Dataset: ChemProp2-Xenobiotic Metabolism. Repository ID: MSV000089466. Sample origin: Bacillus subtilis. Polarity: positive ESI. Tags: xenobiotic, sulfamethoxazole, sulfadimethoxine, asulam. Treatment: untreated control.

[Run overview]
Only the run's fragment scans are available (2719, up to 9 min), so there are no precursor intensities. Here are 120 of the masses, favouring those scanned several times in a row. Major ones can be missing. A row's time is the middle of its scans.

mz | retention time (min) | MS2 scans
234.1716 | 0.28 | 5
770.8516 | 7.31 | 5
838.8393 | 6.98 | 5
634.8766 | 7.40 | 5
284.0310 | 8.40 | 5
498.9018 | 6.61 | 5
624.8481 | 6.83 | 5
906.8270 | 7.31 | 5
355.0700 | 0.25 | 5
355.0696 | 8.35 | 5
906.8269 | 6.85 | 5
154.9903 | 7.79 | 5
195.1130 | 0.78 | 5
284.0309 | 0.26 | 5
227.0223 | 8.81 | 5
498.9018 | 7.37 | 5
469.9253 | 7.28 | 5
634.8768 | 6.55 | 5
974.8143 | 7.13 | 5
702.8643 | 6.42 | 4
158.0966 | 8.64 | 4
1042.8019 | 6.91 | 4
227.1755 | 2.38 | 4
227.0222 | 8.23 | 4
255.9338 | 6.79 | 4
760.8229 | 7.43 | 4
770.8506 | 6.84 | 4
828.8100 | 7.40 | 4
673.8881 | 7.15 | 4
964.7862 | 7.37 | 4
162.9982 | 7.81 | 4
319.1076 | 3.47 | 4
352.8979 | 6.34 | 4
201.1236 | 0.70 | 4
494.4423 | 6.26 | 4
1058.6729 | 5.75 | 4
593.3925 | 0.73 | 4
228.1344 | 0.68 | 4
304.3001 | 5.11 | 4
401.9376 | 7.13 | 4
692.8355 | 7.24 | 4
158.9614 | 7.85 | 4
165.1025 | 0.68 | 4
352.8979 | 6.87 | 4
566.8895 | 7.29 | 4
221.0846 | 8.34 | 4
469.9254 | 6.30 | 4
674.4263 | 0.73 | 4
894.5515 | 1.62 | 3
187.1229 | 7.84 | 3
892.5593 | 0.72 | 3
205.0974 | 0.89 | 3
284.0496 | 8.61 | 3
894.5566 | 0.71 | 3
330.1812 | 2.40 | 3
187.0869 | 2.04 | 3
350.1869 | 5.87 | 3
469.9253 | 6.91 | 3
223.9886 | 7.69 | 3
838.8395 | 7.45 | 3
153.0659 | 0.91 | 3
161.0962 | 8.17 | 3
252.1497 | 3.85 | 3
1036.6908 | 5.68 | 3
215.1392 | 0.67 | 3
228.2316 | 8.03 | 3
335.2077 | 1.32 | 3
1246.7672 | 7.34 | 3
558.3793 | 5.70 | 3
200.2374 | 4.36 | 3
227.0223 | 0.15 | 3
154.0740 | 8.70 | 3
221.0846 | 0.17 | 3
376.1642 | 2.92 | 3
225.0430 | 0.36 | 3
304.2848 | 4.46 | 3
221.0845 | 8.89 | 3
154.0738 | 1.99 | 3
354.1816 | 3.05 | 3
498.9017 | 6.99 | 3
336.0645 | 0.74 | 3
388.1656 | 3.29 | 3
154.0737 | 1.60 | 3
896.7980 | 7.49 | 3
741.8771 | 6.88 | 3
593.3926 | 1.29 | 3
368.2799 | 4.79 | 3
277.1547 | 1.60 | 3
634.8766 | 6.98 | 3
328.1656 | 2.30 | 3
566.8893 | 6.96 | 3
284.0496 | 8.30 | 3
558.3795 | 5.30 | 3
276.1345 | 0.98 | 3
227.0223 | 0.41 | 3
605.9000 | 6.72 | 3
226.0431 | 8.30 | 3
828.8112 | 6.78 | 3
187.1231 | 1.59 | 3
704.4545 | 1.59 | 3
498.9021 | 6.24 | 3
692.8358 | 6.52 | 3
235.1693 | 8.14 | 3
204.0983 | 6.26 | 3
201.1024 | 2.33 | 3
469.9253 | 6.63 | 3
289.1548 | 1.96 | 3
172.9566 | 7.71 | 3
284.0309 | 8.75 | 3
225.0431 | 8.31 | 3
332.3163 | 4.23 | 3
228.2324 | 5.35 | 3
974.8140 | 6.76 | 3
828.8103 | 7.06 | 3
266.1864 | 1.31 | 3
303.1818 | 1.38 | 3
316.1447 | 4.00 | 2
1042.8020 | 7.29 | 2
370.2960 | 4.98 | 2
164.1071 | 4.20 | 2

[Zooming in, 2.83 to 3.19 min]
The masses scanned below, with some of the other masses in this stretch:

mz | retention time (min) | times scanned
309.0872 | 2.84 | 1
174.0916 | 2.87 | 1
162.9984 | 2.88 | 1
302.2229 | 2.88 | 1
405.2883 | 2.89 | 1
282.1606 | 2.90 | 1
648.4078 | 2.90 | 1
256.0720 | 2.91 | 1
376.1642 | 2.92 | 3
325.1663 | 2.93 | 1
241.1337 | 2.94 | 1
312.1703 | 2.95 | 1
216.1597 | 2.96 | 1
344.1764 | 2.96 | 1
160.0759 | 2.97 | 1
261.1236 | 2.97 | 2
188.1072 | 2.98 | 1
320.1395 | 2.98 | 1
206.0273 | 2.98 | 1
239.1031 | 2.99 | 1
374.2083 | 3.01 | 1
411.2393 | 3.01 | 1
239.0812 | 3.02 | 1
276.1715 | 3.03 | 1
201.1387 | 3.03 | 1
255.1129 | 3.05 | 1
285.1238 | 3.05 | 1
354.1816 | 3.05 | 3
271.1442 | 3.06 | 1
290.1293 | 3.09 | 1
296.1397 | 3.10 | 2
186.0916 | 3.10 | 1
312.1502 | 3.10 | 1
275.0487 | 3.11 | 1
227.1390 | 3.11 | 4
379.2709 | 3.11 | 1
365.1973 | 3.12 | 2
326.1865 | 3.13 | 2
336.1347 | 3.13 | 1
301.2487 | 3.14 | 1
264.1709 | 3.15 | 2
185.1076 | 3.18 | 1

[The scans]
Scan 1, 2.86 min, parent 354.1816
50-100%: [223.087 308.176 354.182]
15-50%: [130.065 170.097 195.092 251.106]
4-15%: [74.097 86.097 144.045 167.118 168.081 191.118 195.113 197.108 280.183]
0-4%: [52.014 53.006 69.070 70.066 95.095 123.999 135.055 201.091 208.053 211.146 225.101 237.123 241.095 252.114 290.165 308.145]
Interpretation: Composition C20H24N3O3+; not identified further. Likely class: Carboxylic acids and derivatives.
Peaks:
  74.097 C4H12N+
  86.097 C5H12N+
  130.065 C9H8N+
  135.055 C7H7N2O+
  144.045 C9H6NO+
  167.118 C9H15N2O+
  168.081 C12H10N+
  170.097 C12H12N+
  191.118 C11H15N2O+
  195.092 C13H11N2+
  195.113 C10H15N2O2+
  197.108 C13H13N2+
  223.087 C14H11N2O+
  251.106 C15H13N3O+•
  252.114 C15H14N3O+
  308.176 C19H22N3O+ (CH2O2 lost)
  354.182 C20H24N3O3+ (precursor)

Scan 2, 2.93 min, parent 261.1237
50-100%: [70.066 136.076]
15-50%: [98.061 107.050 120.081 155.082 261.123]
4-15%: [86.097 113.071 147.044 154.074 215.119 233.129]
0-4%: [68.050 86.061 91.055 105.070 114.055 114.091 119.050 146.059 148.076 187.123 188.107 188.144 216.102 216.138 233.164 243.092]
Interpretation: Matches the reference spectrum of cyclo(tyrosyl-prolyl). Formula C14H16N2O3, ion [M+H]+, structure O=C1C(Cc2ccc(O)cc2)N=C(O)C2CCCN12. (Carboxylic acids and derivatives).
Peaks:
  70.066 C4H8N+ pyrrolinium (proline/pyrrolidine immonium)
  98.061 C5H8NO+
  107.050 C7H7O+ hydroxybenzyl
  113.071 C5H9N2O+
  119.050 C8H7O+
  136.076 C8H10NO+ tyrosine immonium
  147.044 C9H7O2+
  155.082 C7H11N2O2+
  188.107 C12H14NO+ (C2H3NO2 lost)
  233.129 C13H17N2O2+ (CO lost)
  261.123 C14H17N2O3+ (precursor)

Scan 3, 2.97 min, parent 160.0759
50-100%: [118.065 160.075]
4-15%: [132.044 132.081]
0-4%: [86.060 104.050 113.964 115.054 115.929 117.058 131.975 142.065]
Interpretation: Likely formula C10H9NO ([M+H]+, ion C10H10NO+).
Peaks:
  104.050 C7H6N+ (C3H4O lost)
  118.065 C8H8N+ (C2H2O lost)
  132.044 C8H6NO+ (C2H4 lost)
  132.081 C9H10N+ (CO lost)
  142.065 C10H8N+ (H2O lost)
  160.075 C10H10NO+ (precursor)
Possible structures for C10H9NO [M+H]+ (probability):
  0.15 3-Acetylindole, CC(=O)c1c[nH]c2ccccc12
  0.07 Indole-3-acetaldehyde, O=CCc1c[nH]c2ccccc12
  0.78 other

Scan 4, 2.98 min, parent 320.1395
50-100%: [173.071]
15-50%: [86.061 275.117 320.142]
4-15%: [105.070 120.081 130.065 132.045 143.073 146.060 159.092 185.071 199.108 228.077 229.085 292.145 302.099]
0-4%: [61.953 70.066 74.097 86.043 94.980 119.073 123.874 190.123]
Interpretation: Composition C19H18N3O2+; not identified further.
Peaks:
  86.061 C4H8NO+
  105.070 C8H9+
  120.081 C8H10N+
  130.065 C9H8N+
  132.045 C8H6NO+
  146.060 C9H8NO+
  159.092 C10H11N2+
  173.071 C10H9N2O+
  185.071 C11H9N2O+
  228.077 C12H10N3O2+ (C7H8 lost)
  292.145 C18H18N3O+ (CO lost)
  320.142 C19H18N3O2+ (precursor)

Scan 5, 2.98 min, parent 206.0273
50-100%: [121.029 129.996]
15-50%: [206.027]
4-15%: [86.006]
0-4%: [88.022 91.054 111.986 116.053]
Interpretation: Likely formula C10H7NO2S ([M+H]+, ion C10H8NO2S+). Likely class: Organooxygen compounds.
Peaks:
  86.006 C3H4NS+
  121.029 C7H5O2+ (C3H3NS lost)
  129.996 C4H4NO2S+ (C6H4 lost)
  206.027 C10H8NO2S+ (precursor)
Possible structures for C10H7NO2S [M+H]+ (probability):
  0.44 (4-hydroxyphenyl)-(1,3-thiazol-2-yl)methanone, O=C(c1ccc(O)cc1)c1nccs1
  0.32 (2-hydroxyphenyl)-(1,3-thiazol-2-yl)methanone, O=C(c1nccs1)c1ccccc1O
  0.24 other

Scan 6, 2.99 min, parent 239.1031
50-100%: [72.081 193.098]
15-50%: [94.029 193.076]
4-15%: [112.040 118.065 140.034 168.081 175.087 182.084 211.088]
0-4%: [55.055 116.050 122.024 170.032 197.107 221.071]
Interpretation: Likely formula C11H14N2O4 ([M+H]+, ion C11H15N2O4+). Likely class: Carboxylic acids and derivatives.
Peaks:
  72.081 C4H10N+
  94.029 C5H4NO+
  112.040 C5H6NO2+
  118.065 C8H8N+
  140.034 C6H6NO3+ (C5H9NO lost)
  175.087 C10H11N2O+ (CH2O2 + H2O lost)
  193.098 C10H13N2O2+ (CH2O2 lost)
Possible structures for C11H14N2O4 [M+H]+ (probability):
  0.08 CC(C)C(NC(=O)c1cccc(=O)[nH]1)C(=O)O
  0.05 CC(C)C(NC(=O)c1ccc[nH]c1=O)C(=O)O
  0.87 other

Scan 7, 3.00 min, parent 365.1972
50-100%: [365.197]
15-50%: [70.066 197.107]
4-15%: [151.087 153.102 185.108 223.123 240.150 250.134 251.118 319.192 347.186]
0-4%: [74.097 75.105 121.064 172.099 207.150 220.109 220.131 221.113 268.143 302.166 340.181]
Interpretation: Likely formula C21H24N4O2 ([M+H]+, ion C21H25N4O2+).
Peaks:
  70.066 C4H8N+
  74.097 C4H12N+
  151.087 C8H11N2O+
  153.102 C8H13N2O+
  172.099 C11H12N2+•
  185.108 C12H13N2+
  197.107 C13H13N2+
  207.150 C12H19N2O+
  220.109 C11H14N3O2+
  220.131 C11H16N4O+•
  223.123 C15H15N2+
  240.150 C15H18N3+
  250.134 C16H16N3+
  251.118 C16H15N2O+
  302.166 C20H20N3+ (CH5NO2 lost)
  319.192 C20H23N4+ (CH2O2 lost)
  347.186 C21H23N4O+ (H2O lost)
  365.197 C21H25N4O2+ (precursor)

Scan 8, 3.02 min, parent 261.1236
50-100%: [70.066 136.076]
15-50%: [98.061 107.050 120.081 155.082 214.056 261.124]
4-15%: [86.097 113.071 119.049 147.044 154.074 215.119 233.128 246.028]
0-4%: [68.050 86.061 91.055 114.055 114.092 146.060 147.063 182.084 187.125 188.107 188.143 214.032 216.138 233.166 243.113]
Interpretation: [M+H]+ of C14H16N2O3: cyclo(tyrosyl-prolyl), O=C1NC(Cc2ccc(O)cc2)C(=O)N2CCCC12, or an isomer much like it. Likely class: Carboxylic acids and derivatives.
Peaks:
  70.066 C4H8N+
  86.097 C5H12N+
  98.061 C5H8NO+
  107.050 C7H7O+
  113.071 C5H9N2O+
  119.049 C8H7O+
  120.081 C8H10N+
  136.076 C8H10NO+
  147.044 C9H7O2+
  155.082 C7H11N2O2+
  215.119 C13H15N2O+ (CH2O2 lost)
  233.128 C13H17N2O2+ (CO lost)
  261.124 C14H17N2O3+ (precursor)

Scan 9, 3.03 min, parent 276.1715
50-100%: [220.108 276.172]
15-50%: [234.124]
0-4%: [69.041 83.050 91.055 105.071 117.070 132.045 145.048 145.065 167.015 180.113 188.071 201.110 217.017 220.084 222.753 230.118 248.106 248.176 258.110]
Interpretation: Losses from the precursor: C3H6 to 234.124, C4H8 to 220.108. Small ions: 105.071 C8H9+. Candidate ion formulas, none certain: C15H22N3O2+, score 0.21.

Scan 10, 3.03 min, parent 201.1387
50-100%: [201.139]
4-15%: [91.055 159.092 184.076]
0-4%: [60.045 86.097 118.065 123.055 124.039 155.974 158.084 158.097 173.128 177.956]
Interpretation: Losses from the precursor: C3H6 to 159.092. Small ions: 159.092 C10H11N2+, 158.097 C11H12N+, 91.055 C7H7+. Commonly read as 159.092 (tryptophan immonium), 91.055 (benzyl or tropylium), though other structures fit.

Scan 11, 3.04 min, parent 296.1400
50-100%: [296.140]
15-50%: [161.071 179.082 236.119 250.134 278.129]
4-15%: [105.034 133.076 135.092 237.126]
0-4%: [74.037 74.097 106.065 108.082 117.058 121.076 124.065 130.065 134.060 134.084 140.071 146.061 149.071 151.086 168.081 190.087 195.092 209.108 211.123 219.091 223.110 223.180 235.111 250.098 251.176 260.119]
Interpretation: Likely formula C17H17N3O2 ([M+H]+, ion C17H18N3O2+).
Peaks:
  105.034 C7H5O+
  106.065 C7H8N+
  130.065 C9H8N+
  133.076 C8H9N2+
  135.092 C8H11N2+
  140.071 C7H10NO2+
  149.071 C8H9N2O+
  151.086 C8H11N2O+
  161.071 C9H9N2O+
  179.082 C9H11N2O2+
  190.087 C11H12NO2+
  195.092 C13H11N2+
  236.119 C15H14N3+ (C2H4O2 lost)
  237.126 C15H15N3+•
  250.098 C15H12N3O+ (C2H6O lost)
  250.134 C16H16N3+ (CH2O2 lost)
  260.119 C17H14N3+ (2 H2O lost)
  278.129 C17H16N3O+ (H2O lost)
  296.140 C17H18N3O2+ (precursor)

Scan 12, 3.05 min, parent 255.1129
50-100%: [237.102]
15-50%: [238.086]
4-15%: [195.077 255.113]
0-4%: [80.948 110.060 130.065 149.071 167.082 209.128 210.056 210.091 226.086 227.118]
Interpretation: Composition C15H15N2O2+; not identified further.
Peaks:
  237.102 C15H13N2O+ (H2O lost)
  238.086 C15H12NO2+ (NH3 lost)
  255.113 C15H15N2O2+ (precursor)
Possible structures for C15H14N2O2 [M+H]+ (probability):
  0.07 2-(3-aminopropyl)benzo[de]isoquinoline-1,3-dione, NCCCN1C(=O)c2cccc3cccc(c23)C1=O
  0.06 3-[2-(1H-indol-3-yl)-2-oxoethylidene]piperidin-2-one, O=C1NCCCC1=CC(=O)c1c[nH]c2ccccc12
  0.87 other

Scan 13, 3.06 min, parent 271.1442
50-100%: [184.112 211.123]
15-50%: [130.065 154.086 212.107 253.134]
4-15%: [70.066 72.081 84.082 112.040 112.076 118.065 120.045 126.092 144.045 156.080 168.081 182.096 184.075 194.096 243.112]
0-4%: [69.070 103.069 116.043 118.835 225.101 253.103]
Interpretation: Composition C16H19N2O2+; not identified further. Likely class: Indoles and derivatives.
Peaks:
  70.066 C4H8N+
  72.081 C4H10N+
  84.082 C5H10N+
  112.040 C5H6NO2+
  112.076 C6H10NO+
  118.065 C8H8N+
  120.045 C7H6NO+
  126.092 C7H12NO+
  130.065 C9H8N+
  144.045 C9H6NO+
  154.086 C8H12NO2+
  156.080 C11H10N+
  168.081 C12H10N+
  182.096 C13H12N+ (C3H7NO2 lost)
  184.112 C13H14N+ (C3H5NO2 lost)
  194.096 C14H12N+ (C2H7NO2 lost)
  211.123 C14H15N2+ (C2H4O2 lost)
  212.107 C14H14NO+ (C2H5NO lost)
  253.134 C16H17N2O+ (H2O lost)

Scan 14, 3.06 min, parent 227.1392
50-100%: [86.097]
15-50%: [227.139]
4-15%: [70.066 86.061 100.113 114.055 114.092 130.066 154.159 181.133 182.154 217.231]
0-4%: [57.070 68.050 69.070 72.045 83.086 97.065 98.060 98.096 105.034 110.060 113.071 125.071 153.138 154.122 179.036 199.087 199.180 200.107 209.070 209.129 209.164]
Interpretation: Likely formula C11H18N2O3 ([M+H]+, ion C11H19N2O3+). Likely class: Carboxylic acids and derivatives.
Peaks:
  70.066 C4H8N+
  86.061 C4H8NO+
  86.097 C5H12N+
  100.113 C6H14N+
  114.055 C5H8NO2+
  114.092 C6H12NO+
  130.066 C9H8N+
  181.133 C10H17N2O+ (CH2O2 lost)
  227.139 C11H19N2O3+ (precursor)
Possible structures for C11H18N2O3 [M+H]+ (probability):
  0.15 cyclo(L-Leu-L-4-Hyp), CC(C)CC1NC(=O)C2CC(O)CN2C1=O
  0.11 CC(C)CC1NC(=O)C2C(O)CCN2C1=O
  0.06 CCC(C)C1NC(=O)C2CC(O)CN2C1=O
  0.04 CCC(C)C1NC(=O)C2C(O)CCN2C1=O
  0.03 CC(C)CC1N=C(O)C2CCC(O)N2C1=O
  0.61 other

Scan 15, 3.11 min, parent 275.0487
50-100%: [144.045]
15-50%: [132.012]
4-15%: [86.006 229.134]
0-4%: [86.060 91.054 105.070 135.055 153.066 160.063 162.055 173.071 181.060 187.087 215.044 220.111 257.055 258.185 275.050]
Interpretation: Likely formula C13H10N2O3S ([M+H]+, ion C13H11N2O3S+).
Peaks:
  86.006 C3H4NS+
  132.012 C4H6NO2S+
  144.045 C9H6NO+
  275.050 C13H11N2O3S+ (precursor)
Possible structures for C13H10N2O3S [M+H]+ (probability):
  0.49 Indolokine A4, O=C(C1=NC(C(=O)O)CS1)c1c[nH]c2ccccc12
  0.51 other

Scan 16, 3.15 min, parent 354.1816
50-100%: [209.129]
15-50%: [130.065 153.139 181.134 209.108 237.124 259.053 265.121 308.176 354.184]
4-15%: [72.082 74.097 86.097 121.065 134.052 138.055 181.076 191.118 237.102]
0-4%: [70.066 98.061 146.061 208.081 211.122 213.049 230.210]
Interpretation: Likely formula C20H23N3O3 ([M+H]+, ion C20H24N3O3+).
Peaks:
  72.082 C4H10N+
  74.097 C4H12N+
  86.097 C5H12N+
  121.065 C8H9O+
  130.065 C9H8N+
  138.055 C7H8NO2+
  153.139 C9H17N2+
  181.076 C12H9N2+
  181.134 C10H17N2O+
  191.118 C11H15N2O+
  209.108 C14H13N2+
  209.129 C11H17N2O2+
  237.102 C15H13N2O+
  237.124 C12H17N2O3+
  265.121 C16H15N3O+•
  308.176 C19H22N3O+ (CH2O2 lost)
  354.184 C20H24N3O3+ (precursor)

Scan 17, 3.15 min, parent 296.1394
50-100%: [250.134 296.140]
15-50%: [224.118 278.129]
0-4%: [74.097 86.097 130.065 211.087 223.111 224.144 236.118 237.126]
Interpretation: Likely formula C17H17N3O2 ([M+H]+, ion C17H18N3O2+).
Peaks:
  224.118 C14H14N3+ (C3H4O2 lost)
  250.134 C16H16N3+ (CH2O2 lost)
  278.129 C17H16N3O+ (H2O lost)
  296.140 C17H18N3O2+ (precursor)

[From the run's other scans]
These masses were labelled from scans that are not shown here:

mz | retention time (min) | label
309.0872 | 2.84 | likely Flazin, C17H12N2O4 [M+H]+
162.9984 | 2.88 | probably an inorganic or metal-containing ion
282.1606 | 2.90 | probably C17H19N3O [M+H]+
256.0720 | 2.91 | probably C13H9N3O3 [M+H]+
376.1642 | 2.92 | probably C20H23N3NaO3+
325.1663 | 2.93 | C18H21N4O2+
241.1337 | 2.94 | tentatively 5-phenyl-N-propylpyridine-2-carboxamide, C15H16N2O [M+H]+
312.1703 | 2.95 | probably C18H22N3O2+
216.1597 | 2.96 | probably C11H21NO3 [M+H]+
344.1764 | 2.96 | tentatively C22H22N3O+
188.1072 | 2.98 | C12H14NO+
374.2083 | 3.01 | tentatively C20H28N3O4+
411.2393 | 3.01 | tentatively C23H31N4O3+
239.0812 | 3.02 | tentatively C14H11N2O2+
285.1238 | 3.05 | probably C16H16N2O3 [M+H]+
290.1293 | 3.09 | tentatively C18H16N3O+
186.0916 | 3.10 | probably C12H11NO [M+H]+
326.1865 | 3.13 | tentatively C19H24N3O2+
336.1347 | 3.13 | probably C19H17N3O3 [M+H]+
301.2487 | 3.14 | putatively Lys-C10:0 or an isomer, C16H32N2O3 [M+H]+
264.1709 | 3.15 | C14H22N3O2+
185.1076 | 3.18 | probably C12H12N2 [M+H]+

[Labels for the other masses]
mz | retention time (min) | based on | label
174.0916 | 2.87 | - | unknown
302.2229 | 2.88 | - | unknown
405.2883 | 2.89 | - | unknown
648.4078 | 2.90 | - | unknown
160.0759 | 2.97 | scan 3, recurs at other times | probably C10H9NO [M+H]+ (perhaps background, or a peak's tail)
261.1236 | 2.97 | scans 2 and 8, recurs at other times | putatively cyclo(tyrosyl-prolyl), C14H16N2O3 [M+H]+ (perhaps background, or a peak's tail)
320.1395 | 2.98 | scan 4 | C19H18N3O2+
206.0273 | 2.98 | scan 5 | probably C10H7NO2S [M+H]+
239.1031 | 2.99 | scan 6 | probably C11H14N2O4 [M+H]+
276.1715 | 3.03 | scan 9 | unknown
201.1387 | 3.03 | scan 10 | unknown
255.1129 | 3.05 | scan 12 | C15H15N2O2+
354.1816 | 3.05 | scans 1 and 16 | probably C20H23N3O3 [M+H]+
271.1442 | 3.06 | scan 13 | C16H19N2O2+
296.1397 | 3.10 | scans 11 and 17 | probably C17H17N3O2 [M+H]+
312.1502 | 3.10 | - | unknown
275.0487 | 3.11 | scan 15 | probably C13H10N2O3S [M+H]+
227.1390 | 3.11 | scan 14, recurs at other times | probably C11H18N2O3 [M+H]+ (perhaps background, or a peak's tail)
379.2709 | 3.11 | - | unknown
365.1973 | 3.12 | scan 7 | probably C21H24N4O2 [M+H]+